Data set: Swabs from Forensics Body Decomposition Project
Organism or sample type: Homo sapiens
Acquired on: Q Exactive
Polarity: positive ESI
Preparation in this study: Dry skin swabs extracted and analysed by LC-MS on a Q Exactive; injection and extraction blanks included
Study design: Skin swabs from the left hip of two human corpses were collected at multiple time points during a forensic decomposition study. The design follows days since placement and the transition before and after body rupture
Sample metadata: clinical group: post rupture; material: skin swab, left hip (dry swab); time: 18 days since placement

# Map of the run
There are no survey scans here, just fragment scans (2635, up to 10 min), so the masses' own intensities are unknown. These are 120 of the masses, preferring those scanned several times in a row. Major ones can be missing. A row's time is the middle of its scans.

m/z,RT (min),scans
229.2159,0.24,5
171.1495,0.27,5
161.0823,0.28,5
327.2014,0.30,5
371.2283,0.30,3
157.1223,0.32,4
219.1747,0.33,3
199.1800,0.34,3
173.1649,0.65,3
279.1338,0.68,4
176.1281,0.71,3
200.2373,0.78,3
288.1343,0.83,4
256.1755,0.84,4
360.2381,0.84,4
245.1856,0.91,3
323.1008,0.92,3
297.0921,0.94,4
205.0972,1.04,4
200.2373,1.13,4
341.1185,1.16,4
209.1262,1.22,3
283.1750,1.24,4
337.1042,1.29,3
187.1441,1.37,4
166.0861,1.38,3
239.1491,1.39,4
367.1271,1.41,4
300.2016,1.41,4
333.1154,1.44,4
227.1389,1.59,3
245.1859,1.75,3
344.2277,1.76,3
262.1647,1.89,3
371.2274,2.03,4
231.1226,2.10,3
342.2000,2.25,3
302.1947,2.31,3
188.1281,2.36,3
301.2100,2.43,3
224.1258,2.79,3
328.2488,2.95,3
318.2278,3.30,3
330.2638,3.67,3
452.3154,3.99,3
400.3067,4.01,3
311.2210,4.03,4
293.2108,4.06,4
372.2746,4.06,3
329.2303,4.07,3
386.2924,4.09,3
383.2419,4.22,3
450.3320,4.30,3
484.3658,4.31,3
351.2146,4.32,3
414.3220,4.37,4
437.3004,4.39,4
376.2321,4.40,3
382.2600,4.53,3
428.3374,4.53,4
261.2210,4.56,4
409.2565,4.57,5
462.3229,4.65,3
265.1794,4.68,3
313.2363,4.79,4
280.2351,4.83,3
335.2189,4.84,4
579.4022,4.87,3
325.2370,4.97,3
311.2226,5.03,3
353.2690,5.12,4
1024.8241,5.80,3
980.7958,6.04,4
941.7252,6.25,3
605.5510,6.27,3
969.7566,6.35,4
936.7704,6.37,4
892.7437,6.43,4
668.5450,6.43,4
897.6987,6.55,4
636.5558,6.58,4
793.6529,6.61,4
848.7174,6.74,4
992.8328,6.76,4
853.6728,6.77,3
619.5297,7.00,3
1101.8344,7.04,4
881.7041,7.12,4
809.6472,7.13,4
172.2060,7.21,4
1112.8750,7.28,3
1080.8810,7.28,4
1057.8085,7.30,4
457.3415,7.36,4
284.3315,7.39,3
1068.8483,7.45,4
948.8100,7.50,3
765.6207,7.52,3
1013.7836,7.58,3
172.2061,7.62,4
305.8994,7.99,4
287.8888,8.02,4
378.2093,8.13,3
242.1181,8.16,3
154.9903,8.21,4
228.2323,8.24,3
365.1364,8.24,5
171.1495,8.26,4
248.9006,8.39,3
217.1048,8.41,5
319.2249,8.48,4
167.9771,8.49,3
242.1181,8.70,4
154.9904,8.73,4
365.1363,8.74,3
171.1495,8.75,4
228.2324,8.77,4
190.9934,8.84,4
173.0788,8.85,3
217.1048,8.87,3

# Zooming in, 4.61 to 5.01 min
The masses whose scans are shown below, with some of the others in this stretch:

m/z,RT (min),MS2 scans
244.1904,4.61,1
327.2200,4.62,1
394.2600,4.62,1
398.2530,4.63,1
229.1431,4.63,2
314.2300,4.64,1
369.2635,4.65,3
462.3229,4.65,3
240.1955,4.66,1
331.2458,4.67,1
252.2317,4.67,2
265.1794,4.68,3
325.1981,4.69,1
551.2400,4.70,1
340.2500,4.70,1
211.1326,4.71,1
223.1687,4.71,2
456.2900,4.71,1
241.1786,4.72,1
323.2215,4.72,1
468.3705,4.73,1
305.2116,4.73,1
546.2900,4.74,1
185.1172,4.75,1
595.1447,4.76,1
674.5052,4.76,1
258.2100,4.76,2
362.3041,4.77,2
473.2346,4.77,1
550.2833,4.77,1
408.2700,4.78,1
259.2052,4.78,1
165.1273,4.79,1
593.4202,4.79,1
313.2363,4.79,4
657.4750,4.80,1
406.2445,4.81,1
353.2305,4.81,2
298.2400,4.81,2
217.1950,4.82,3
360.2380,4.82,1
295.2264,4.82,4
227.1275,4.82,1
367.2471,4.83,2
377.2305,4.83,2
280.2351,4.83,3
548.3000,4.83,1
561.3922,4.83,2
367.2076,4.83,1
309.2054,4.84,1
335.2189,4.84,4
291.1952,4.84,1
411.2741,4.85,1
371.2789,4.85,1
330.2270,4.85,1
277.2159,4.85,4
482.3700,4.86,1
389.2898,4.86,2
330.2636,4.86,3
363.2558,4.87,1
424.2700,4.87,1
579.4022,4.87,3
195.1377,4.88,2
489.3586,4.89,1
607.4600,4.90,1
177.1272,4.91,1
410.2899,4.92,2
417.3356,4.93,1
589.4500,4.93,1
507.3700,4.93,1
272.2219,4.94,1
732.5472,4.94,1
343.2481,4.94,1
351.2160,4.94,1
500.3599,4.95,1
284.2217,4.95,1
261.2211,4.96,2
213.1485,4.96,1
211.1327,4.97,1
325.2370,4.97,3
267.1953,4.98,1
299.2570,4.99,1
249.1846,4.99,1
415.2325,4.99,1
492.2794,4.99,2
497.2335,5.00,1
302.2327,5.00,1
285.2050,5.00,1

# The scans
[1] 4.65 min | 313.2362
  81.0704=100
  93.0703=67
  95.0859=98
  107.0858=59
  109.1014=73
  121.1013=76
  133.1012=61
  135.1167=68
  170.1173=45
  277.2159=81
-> Ion formula C18H33O4+; adduct and structure open. Confidence 1.00.
Peak formulas, by exact mass:
- 277.2159 C18H29O2+
- 135.1167 C10H15+
- 133.1012 C10H13+
- 109.1014 C8H13+
- 107.0858 C8H11+
- 95.0859 C7H11+
- 93.0703 C7H9+
- 81.0704 C6H9+

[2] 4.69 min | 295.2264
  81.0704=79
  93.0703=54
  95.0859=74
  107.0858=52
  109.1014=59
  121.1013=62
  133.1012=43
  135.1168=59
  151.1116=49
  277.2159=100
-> Ion formula C18H31O3+; adduct and structure open. Confidence 1.00.
Peak formulas, by exact mass:
- 277.2159 C18H29O2+
- 151.1116 C10H15O+
- 135.1168 C10H15+
- 133.1012 C10H13+
- 109.1014 C8H13+
- 107.0858 C8H11+
- 95.0859 C7H11+
- 93.0703 C7H9+
- 81.0704 C6H9+

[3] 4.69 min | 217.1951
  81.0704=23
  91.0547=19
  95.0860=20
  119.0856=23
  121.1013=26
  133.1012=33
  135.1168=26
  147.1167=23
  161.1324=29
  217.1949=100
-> Ion formula C16H25+; adduct and structure open. Confidence 1.00.
Peak formulas, by exact mass:
- 217.1949 C16H25+ (precursor)
- 161.1324 C12H17+
- 147.1167 C11H15+
- 135.1168 C10H15+
- 133.1012 C10H13+
- 119.0856 C9H11+
- 95.0860 C7H11+
- 91.0547 C7H7+
- 81.0704 C6H9+

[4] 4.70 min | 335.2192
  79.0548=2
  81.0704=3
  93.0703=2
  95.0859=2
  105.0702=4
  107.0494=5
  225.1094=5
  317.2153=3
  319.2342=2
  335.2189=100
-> Likely formula C18H32O4 ([M+Na]+, ion C18H32NaO4+). Confidence 0.96.
Peak formulas, by exact mass:
- 335.2189 C18H32NaO4+ (precursor)
- 225.1094 C10H18NaO4+
- 107.0494 C7H7O+
- 105.0702 C8H9+
- 95.0859 C7H11+
- 93.0703 C7H9+
- 81.0704 C6H9+
- 79.0548 C6H7+

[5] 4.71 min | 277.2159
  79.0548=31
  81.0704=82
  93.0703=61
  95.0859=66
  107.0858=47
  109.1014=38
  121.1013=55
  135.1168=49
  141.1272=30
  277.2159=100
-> Ion formula C18H29O2+; adduct and structure open. Confidence 1.00.
Peak formulas, by exact mass:
- 277.2159 C18H29O2+ (precursor)
- 141.1272 C9H17O+
- 135.1168 C10H15+
- 109.1014 C8H13+
- 107.0858 C8H11+
- 95.0859 C7H11+
- 93.0703 C7H9+
- 81.0704 C6H9+
- 79.0548 C6H7+

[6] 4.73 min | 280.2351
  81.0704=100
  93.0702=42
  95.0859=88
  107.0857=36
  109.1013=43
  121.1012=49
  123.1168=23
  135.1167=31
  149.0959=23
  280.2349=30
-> Ion formula C18H31O2+; adduct and structure open. What was isolated is the M+1 isotope of that ion. Confidence 0.98.

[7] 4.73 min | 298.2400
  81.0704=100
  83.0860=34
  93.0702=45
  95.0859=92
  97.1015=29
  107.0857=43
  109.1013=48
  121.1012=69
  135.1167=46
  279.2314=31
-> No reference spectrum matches. No formula scored well. Low-mass fragments fit 97.1015 C7H13+, 95.0859 C7H11+, 93.0702 C7H9+, 83.0860 C6H11+, 81.0704 C6H9+.

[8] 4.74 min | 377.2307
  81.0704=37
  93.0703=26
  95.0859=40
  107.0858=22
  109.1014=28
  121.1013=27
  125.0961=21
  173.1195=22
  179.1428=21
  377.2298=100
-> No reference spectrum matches. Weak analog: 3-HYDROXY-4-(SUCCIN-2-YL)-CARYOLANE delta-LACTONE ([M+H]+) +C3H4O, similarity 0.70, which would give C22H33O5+. Candidate ion formulas, none certain: C22H33O5+, score 0.26. Low-mass fragments fit 125.0961 C8H13O+, 109.1014 C8H13+, 107.0858 C8H11+, 95.0859 C7H11+, 93.0703 C7H9+, 81.0704 C6H9+.

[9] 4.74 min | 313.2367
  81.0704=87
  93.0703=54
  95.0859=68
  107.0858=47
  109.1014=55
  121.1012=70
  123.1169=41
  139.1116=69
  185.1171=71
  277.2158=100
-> Elutes with scan 4, and together they fit one molecule, C18H32O4, as [M+Na]+ there and [M+H]+ here. The ion is then C18H33O4+.
Peak formulas, by exact mass:
- 277.2158 C18H29O2+
- 139.1116 C9H15O+
- 123.1169 C9H15+
- 109.1014 C8H13+
- 107.0858 C8H11+
- 95.0859 C7H11+
- 93.0703 C7H9+
- 81.0704 C6H9+

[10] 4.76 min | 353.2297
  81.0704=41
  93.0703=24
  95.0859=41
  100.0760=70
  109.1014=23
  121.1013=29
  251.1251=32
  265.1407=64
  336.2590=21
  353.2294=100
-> Ion formula C18H34NaO5+; adduct and structure open. This ion alone may not settle the call. Confidence 0.95.
Peak formulas, by exact mass:
- 353.2294 C18H34NaO5+ (precursor)
- 265.1407 C13H22NaO4+
- 251.1251 C12H20NaO4+
- 109.1014 C8H13+
- 95.0859 C7H11+
- 93.0703 C7H9+
- 81.0704 C6H9+

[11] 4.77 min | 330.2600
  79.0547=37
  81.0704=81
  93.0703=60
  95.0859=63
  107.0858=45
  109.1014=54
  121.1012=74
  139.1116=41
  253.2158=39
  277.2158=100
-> Appears at about the same time as scan 4, and the two masses fit one molecule, C18H32O4, as [M+Na]+ there and [M+NH4]+ here. From this scan alone: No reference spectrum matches. No formula scored well. Low-mass fragments fit 109.1014 C8H13+, 107.0858 C8H11+, 95.0859 C7H11+, 93.0703 C7H9+, 81.0704 C6H9+, 79.0547 C6H7+.

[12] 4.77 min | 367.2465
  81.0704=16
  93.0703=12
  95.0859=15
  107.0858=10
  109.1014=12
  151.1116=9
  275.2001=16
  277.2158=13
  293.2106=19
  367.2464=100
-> Tentative composition C21H35O5+. Confidence 0.85.
Peak formulas, by exact mass:
- 367.2464 C21H35O5+ (precursor)
- 293.2106 C18H29O3+
- 277.2158 C18H29O2+
- 275.2001 C18H27O2+
- 151.1116 C10H15O+
- 109.1014 C8H13+
- 107.0858 C8H11+
- 95.0859 C7H11+
- 93.0703 C7H9+
- 81.0704 C6H9+

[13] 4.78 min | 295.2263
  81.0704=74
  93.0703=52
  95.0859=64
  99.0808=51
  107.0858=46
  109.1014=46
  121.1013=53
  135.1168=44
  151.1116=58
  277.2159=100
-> Ion formula C18H31O3+; adduct and structure open. Confidence 1.00.
Peak formulas, by exact mass:
- 277.2159 C18H29O2+
- 151.1116 C10H15O+
- 135.1168 C10H15+
- 109.1014 C8H13+
- 107.0858 C8H11+
- 99.0808 C6H11O+
- 95.0859 C7H11+
- 93.0703 C7H9+
- 81.0704 C6H9+

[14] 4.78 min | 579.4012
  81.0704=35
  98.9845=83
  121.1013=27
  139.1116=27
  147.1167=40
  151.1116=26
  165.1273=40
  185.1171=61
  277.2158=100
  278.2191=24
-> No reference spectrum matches. Candidate ion formulas, none certain: C30H60O8P+, score 0.49. Low-mass fragments fit 147.1167 C11H15+, 81.0704 C6H9+.

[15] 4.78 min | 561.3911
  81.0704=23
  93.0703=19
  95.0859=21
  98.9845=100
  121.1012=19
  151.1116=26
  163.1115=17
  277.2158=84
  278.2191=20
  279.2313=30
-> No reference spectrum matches. Candidate ion formulas, none certain: C30H58O7P+, score 0.58. Top candidate: [M+H]+ of C30H57O7P. Assuming C30H58O7P+: assigned ions: 279.2313 C18H31O2+, 277.2158 C18H29O2+, 163.1115 C11H15O+, 151.1116 C10H15O+, 98.9845 H4O4P+, 95.0859 C7H11+, 93.0703 C7H9+, 81.0704 C6H9+.

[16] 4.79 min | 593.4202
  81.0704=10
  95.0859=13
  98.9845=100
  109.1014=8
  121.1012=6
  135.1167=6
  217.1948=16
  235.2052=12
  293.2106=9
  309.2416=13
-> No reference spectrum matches. No formula scored well. Low-mass fragments fit 135.1167 C10H15+, 109.1014 C8H13+, 95.0859 C7H11+, 81.0704 C6H9+.

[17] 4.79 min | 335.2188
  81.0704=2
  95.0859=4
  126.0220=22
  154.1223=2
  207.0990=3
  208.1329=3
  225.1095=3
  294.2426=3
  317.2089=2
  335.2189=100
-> Likely formula C18H32O4 ([M+Na]+, ion C18H32NaO4+).

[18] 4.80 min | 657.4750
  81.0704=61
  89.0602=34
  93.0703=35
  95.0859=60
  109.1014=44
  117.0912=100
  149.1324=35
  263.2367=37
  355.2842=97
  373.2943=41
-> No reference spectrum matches. No formula scored well. Low-mass fragments fit 149.1324 C11H17+, 117.0912 C6H13O2+, 109.1014 C8H13+, 95.0859 C7H11+, 93.0703 C7H9+, 89.0602 C4H9O2+, 81.0704 C6H9+. Often a marker: 89.0602 (polyethylene glycol unit); isomers are possible.

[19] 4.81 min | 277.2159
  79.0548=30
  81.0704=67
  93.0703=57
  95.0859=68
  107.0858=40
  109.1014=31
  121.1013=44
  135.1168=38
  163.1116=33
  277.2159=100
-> Ion formula C18H29O2+; adduct and structure open. Confidence 1.00.
Peak formulas, by exact mass:
- 277.2159 C18H29O2+ (precursor)
- 163.1116 C11H15O+
- 135.1168 C10H15+
- 109.1014 C8H13+
- 107.0858 C8H11+
- 95.0859 C7H11+
- 93.0703 C7H9+
- 81.0704 C6H9+
- 79.0548 C6H7+

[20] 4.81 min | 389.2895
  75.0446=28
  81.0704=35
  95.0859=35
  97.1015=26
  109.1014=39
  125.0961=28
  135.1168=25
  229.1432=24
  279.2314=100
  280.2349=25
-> A weak lead: MG 18:1;O2, C21H40O6, [M+H]+. Confidence 0.51.
Peak formulas, by exact mass:
- 279.2314 C18H31O2+
- 229.1432 C12H21O4+
- 135.1168 C10H15+
- 125.0961 C8H13O+
- 109.1014 C8H13+
- 97.1015 C7H13+
- 95.0859 C7H11+
- 81.0704 C6H9+
- 75.0446 C3H7O2+

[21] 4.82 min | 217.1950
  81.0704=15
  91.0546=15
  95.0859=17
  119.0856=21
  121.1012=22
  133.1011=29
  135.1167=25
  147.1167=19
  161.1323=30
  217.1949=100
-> Ion formula C16H25+; adduct and structure open. Confidence 1.00.
Peak formulas, by exact mass:
- 217.1949 C16H25+ (precursor)
- 161.1323 C12H17+
- 147.1167 C11H15+
- 135.1167 C10H15+
- 133.1011 C10H13+
- 119.0856 C9H11+
- 95.0859 C7H11+
- 91.0546 C7H7+
- 81.0704 C6H9+

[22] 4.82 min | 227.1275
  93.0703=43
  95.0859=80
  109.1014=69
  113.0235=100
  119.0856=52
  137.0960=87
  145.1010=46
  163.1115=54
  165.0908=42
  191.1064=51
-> Likely formula C12H18O4 ([M+H]+, ion C12H19O4+). Confidence 0.84.
Peak formulas, by exact mass:
- 191.1064 C12H15O2+
- 165.0908 C10H13O2+
- 163.1115 C11H15O+
- 145.1010 C11H13+
- 137.0960 C9H13O+
- 119.0856 C9H11+
- 113.0235 C5H5O3+
- 109.1014 C8H13+
- 95.0859 C7H11+
- 93.0703 C7H9+

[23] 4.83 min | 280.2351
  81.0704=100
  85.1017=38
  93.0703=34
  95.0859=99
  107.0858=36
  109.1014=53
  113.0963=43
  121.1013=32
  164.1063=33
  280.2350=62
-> Ion formula C18H31O2+; adduct and structure open. What was isolated is the M+1 isotope of that ion. Confidence 0.98.

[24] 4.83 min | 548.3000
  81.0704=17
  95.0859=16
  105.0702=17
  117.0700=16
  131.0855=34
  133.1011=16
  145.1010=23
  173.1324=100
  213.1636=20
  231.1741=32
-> Tentative composition C25H46N3O8S+. The call may need more than this one scan. Confidence 0.54.
Peak formulas, by exact mass:
- 231.1741 C16H23O+
- 213.1636 C16H21+
- 173.1324 C13H17+
- 145.1010 C11H13+
- 133.1011 C10H13+
- 131.0855 C10H11+
- 117.0700 C9H9+
- 105.0702 C8H9+
- 95.0859 C7H11+
- 81.0704 C6H9+

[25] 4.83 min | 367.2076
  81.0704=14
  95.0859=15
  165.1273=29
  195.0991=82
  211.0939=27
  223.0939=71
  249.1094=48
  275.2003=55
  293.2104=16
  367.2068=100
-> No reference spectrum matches. No formula scored well. Low-mass fragments fit 95.0859 C7H11+, 81.0704 C6H9+.

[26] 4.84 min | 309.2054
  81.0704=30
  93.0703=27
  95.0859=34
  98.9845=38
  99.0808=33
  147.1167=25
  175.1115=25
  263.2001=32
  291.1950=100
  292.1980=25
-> Ion formula C18H29O4+; adduct and structure open. Confidence 0.99.
Peak formulas, by exact mass:
- 291.1950 C18H27O3+
- 263.2001 C17H27O2+
- 175.1115 C12H15O+
- 147.1167 C11H15+
- 99.0808 C6H11O+
- 95.0859 C7H11+
- 93.0703 C7H9+
- 81.0704 C6H9+

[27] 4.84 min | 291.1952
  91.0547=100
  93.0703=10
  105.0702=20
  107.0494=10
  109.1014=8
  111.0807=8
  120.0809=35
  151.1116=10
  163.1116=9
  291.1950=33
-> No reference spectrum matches. No formula scored well. Low-mass fragments fit 111.0807 C7H11O+, 109.1014 C8H13+, 107.0494 C7H7O+, 105.0702 C8H9+, 93.0703 C7H9+, 91.0547 C7H7+. Often a marker: 91.0547 (benzyl or tropylium); isomers are possible.

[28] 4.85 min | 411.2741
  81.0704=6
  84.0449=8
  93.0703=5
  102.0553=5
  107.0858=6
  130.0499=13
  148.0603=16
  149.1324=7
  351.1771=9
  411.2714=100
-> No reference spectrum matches. No formula scored well. Low-mass fragments fit 149.1324 C11H17+, 130.0499 C5H8NO3+, 107.0858 C8H11+, 102.0553 C4H8NO2+, 93.0703 C7H9+, 84.0449 C4H6NO+, 81.0704 C6H9+. Often a marker: 84.0449 (glutamate or glutamine fragment); isomers are possible.

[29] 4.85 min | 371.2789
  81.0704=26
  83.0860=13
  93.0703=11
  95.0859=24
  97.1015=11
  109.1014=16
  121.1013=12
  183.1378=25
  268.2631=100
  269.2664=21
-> Elutes with scan 20, and the two masses fit one molecule, C21H40O6, as [M+H]+ there and [M+H-H2O]+ here. So this ion is probably C21H39O5+.
Peak formulas, by exact mass:
- 183.1378 C11H19O2+
- 109.1014 C8H13+
- 97.1015 C7H13+
- 95.0859 C7H11+
- 93.0703 C7H9+
- 83.0860 C6H11+
- 81.0704 C6H9+

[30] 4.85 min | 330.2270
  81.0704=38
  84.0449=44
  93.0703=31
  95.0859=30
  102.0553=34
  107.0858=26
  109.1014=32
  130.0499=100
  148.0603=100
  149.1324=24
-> [M+H]+ of C17H31NO5; probably glutamate dodecanoic acid, CCCCCCCCCCCC(=O)NC(CCC(=O)O)C(=O)O or a near isomer. Confidence 0.76.
Peak formulas, by exact mass:
- 149.1324 C11H17+
- 148.0603 C5H10NO4+
- 130.0499 C5H8NO3+
- 109.1014 C8H13+
- 107.0858 C8H11+
- 102.0553 C4H8NO2+
- 95.0859 C7H11+
- 93.0703 C7H9+
- 84.0449 C4H6NO+
- 81.0704 C6H9+

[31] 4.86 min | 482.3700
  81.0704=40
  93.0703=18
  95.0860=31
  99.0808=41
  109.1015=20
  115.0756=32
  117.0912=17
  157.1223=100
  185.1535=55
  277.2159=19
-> Likely formula C24H48O8 ([M+NH4]+, ion C24H52NO8+). A better scan would help confirm this. Confidence 0.79.
Peak formulas, by exact mass:
- 185.1535 C11H21O2+
- 157.1223 C9H17O2+
- 117.0912 C6H13O2+
- 115.0756 C6H11O2+
- 109.1015 C8H13+
- 99.0808 C6H11O+
- 95.0860 C7H11+
- 93.0703 C7H9+
- 81.0704 C6H9+

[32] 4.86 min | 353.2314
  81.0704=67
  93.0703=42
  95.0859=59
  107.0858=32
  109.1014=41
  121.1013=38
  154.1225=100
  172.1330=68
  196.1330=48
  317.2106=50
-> Likely formula C20H32O5 ([M+H]+, ion C20H33O5+). Confidence 0.84.
Peak formulas, by exact mass:
- 317.2106 C20H29O3+
- 109.1014 C8H13+
- 107.0858 C8H11+
- 95.0859 C7H11+
- 93.0703 C7H9+
- 81.0704 C6H9+
Chance of each structure for C20H32O5 [M+H]+:
- O=C(O)CCCCCCCCCCCCCC=CC=C(O)C1=C(O)O1: 5%
- other: 95%

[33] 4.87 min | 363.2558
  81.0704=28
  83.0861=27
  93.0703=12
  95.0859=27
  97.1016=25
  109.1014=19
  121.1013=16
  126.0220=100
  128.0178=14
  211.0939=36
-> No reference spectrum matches. No formula scored well. Low-mass fragments fit 109.1014 C8H13+, 97.1016 C7H13+, 95.0859 C7H11+, 93.0703 C7H9+, 83.0861 C6H11+, 81.0704 C6H9+.

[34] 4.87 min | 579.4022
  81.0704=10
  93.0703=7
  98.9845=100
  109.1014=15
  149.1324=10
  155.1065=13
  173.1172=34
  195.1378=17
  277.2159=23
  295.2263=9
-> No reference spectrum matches. Candidate ion formulas, none certain: C30H60O8P+, score 0.42. Low-mass fragments fit 149.1324 C11H17+, 109.1014 C8H13+, 93.0703 C7H9+, 81.0704 C6H9+.

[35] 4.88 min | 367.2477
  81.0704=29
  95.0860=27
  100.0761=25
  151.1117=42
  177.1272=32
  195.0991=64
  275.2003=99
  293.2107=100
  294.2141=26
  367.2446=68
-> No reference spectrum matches. No formula scored well. Low-mass fragments fit 100.0761 C5H10NO+, 95.0860 C7H11+, 81.0704 C6H9+.

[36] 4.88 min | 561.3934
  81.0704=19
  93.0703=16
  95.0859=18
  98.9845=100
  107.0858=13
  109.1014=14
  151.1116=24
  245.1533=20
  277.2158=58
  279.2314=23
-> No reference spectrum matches. No formula scored well. Low-mass fragments fit 109.1014 C8H13+, 107.0858 C8H11+, 95.0859 C7H11+, 93.0703 C7H9+, 81.0704 C6H9+.

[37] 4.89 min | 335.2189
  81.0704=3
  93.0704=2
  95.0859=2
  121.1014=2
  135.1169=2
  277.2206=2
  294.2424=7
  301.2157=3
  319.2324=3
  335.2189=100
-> Comes out with scan 32, and together they fit one molecule, C20H32O5, as [M+H]+ there and [M+H-H2O]+ here. Going by this scan only: Tentative composition C18H32NaO4+. Confidence 0.69.
Peak formulas, by exact mass:
- 335.2189 C18H32NaO4+ (precursor)
- 135.1169 C10H15+
- 95.0859 C7H11+
- 93.0704 C7H9+
- 81.0704 C6H9+

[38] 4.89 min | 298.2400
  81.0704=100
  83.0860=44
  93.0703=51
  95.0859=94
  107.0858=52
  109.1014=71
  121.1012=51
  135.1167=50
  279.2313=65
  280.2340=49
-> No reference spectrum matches. No formula scored well. Low-mass fragments fit 95.0859 C7H11+, 93.0703 C7H9+, 83.0860 C6H11+, 81.0704 C6H9+.

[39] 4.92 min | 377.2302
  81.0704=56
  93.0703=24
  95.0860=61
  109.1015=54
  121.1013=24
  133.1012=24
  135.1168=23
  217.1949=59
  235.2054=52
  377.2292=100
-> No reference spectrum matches. No formula scored well. Low-mass fragments fit 135.1168 C10H15+, 133.1012 C10H13+, 109.1015 C8H13+, 95.0860 C7H11+, 93.0703 C7H9+, 81.0704 C6H9+.

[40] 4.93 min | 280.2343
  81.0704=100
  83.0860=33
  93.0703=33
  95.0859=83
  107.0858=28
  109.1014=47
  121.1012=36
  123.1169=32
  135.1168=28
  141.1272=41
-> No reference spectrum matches. No formula scored well.

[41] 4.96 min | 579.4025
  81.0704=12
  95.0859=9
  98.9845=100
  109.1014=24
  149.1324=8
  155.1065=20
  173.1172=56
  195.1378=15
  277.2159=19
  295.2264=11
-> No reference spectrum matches. Candidate ion formulas, none certain: C30H60O8P+, score 0.20. Low-mass fragments fit 149.1324 C11H17+, 109.1014 C8H13+, 95.0859 C7H11+, 81.0704 C6H9+.

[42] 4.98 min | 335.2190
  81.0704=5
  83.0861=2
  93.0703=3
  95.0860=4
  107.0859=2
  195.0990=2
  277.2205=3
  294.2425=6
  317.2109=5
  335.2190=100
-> Appears at about the same time as scan 32, and the two masses fit one molecule, C20H32O5, as [M+H]+ there and [M+H-H2O]+ here. Without that clue: Likely formula C18H32O4 ([M+Na]+, ion C18H32NaO4+). A better scan would help confirm this. Confidence 0.85.
Peak formulas, by exact mass:
- 335.2190 C18H32NaO4+ (precursor)
- 195.0990 C9H16NaO3+
- 107.0859 C8H11+
- 95.0860 C7H11+
- 93.0703 C7H9+
- 83.0861 C6H11+
- 81.0704 C6H9+

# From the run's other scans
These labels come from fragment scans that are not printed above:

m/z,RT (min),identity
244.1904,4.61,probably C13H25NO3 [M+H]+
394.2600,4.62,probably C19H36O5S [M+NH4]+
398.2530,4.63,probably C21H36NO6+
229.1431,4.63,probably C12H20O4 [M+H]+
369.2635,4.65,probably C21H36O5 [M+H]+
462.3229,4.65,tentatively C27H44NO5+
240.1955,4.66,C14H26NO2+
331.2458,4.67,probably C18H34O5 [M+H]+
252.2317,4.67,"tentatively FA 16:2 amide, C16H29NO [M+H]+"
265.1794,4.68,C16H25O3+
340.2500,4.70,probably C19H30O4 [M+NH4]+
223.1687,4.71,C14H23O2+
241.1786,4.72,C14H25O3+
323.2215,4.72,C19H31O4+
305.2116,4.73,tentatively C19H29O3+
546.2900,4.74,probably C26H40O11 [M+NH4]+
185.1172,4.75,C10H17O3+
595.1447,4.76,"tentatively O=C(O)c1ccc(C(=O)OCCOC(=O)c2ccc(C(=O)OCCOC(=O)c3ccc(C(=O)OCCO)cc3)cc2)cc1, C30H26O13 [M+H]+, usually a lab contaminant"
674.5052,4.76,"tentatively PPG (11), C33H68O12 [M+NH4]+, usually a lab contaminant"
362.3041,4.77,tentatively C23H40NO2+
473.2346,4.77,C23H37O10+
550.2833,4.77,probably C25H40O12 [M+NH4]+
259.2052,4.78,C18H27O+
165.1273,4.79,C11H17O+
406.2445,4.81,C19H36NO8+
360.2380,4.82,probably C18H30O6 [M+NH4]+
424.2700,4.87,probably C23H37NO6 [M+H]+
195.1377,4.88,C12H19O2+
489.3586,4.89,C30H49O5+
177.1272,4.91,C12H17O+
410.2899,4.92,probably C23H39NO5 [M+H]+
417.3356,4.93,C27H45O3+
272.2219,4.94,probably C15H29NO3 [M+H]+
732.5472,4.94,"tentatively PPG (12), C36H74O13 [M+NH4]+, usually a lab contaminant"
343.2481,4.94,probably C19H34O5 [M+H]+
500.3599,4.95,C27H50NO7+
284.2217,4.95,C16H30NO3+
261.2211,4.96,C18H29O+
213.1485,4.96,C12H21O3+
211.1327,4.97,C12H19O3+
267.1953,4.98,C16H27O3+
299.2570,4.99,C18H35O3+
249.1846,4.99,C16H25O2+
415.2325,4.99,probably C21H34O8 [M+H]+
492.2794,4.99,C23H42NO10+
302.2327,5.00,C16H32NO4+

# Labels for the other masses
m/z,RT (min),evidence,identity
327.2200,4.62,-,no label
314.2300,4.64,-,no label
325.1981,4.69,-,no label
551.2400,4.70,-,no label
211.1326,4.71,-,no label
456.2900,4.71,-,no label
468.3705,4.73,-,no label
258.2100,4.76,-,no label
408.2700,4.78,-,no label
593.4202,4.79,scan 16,no label
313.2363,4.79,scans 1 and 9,C18H33O4+
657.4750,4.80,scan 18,no label
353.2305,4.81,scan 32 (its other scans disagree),probably C20H32O5 [M+H]+
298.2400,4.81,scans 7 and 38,no label
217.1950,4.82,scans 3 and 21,C16H25+
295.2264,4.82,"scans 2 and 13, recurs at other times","C18H31O3+ (perhaps background, or a peak's tail)"
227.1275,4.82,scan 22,probably C12H18O4 [M+H]+
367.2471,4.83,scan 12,tentatively C21H35O5+
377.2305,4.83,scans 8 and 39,no label
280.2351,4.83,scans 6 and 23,perhaps an isotope peak of C18H31O2+
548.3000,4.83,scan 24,tentatively C25H46N3O8S+
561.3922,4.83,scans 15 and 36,no label
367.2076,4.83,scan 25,no label
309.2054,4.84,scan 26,C18H29O4+
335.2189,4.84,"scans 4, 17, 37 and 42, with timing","probably C18H32O4 [M+Na]+, though it may just be [M+H-H2O]+ of the molecule that gives 353.2305 (C20H32O5)"
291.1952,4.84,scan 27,no label
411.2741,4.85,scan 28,no label
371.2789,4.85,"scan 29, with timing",probably [M+H-H2O]+ of the molecule that gives 389.2898 (tentatively MG 18:1;O2)
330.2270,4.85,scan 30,"likely glutamate dodecanoic acid or an isomer, C17H31NO5 [M+H]+"
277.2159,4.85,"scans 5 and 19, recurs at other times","C18H29O2+ (perhaps background, or a peak's tail)"
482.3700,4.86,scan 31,probably C24H48O8 [M+NH4]+
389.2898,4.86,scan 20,"tentatively MG 18:1;O2, C21H40O6 [M+H]+"
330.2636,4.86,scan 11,no label
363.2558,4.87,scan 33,no label
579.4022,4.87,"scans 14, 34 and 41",no label
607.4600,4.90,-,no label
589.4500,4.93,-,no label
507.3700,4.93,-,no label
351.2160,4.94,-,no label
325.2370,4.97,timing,probably [M+H-H2O]+ of the molecule that gives 343.2481 (C19H34O5)
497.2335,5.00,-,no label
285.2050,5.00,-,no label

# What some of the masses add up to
- At 4.86 min, 2 masses probably come from one molecule, tentatively MG 18:1;O2 (C21H40O6): 389.2898 [M+H]+ and 371.2789 [M+H-H2O]+.
- At 4.94 min, 2 masses probably come from one molecule, C19H34O5: 343.2481 [M+H]+ and 325.2370 [M+H-H2O]+.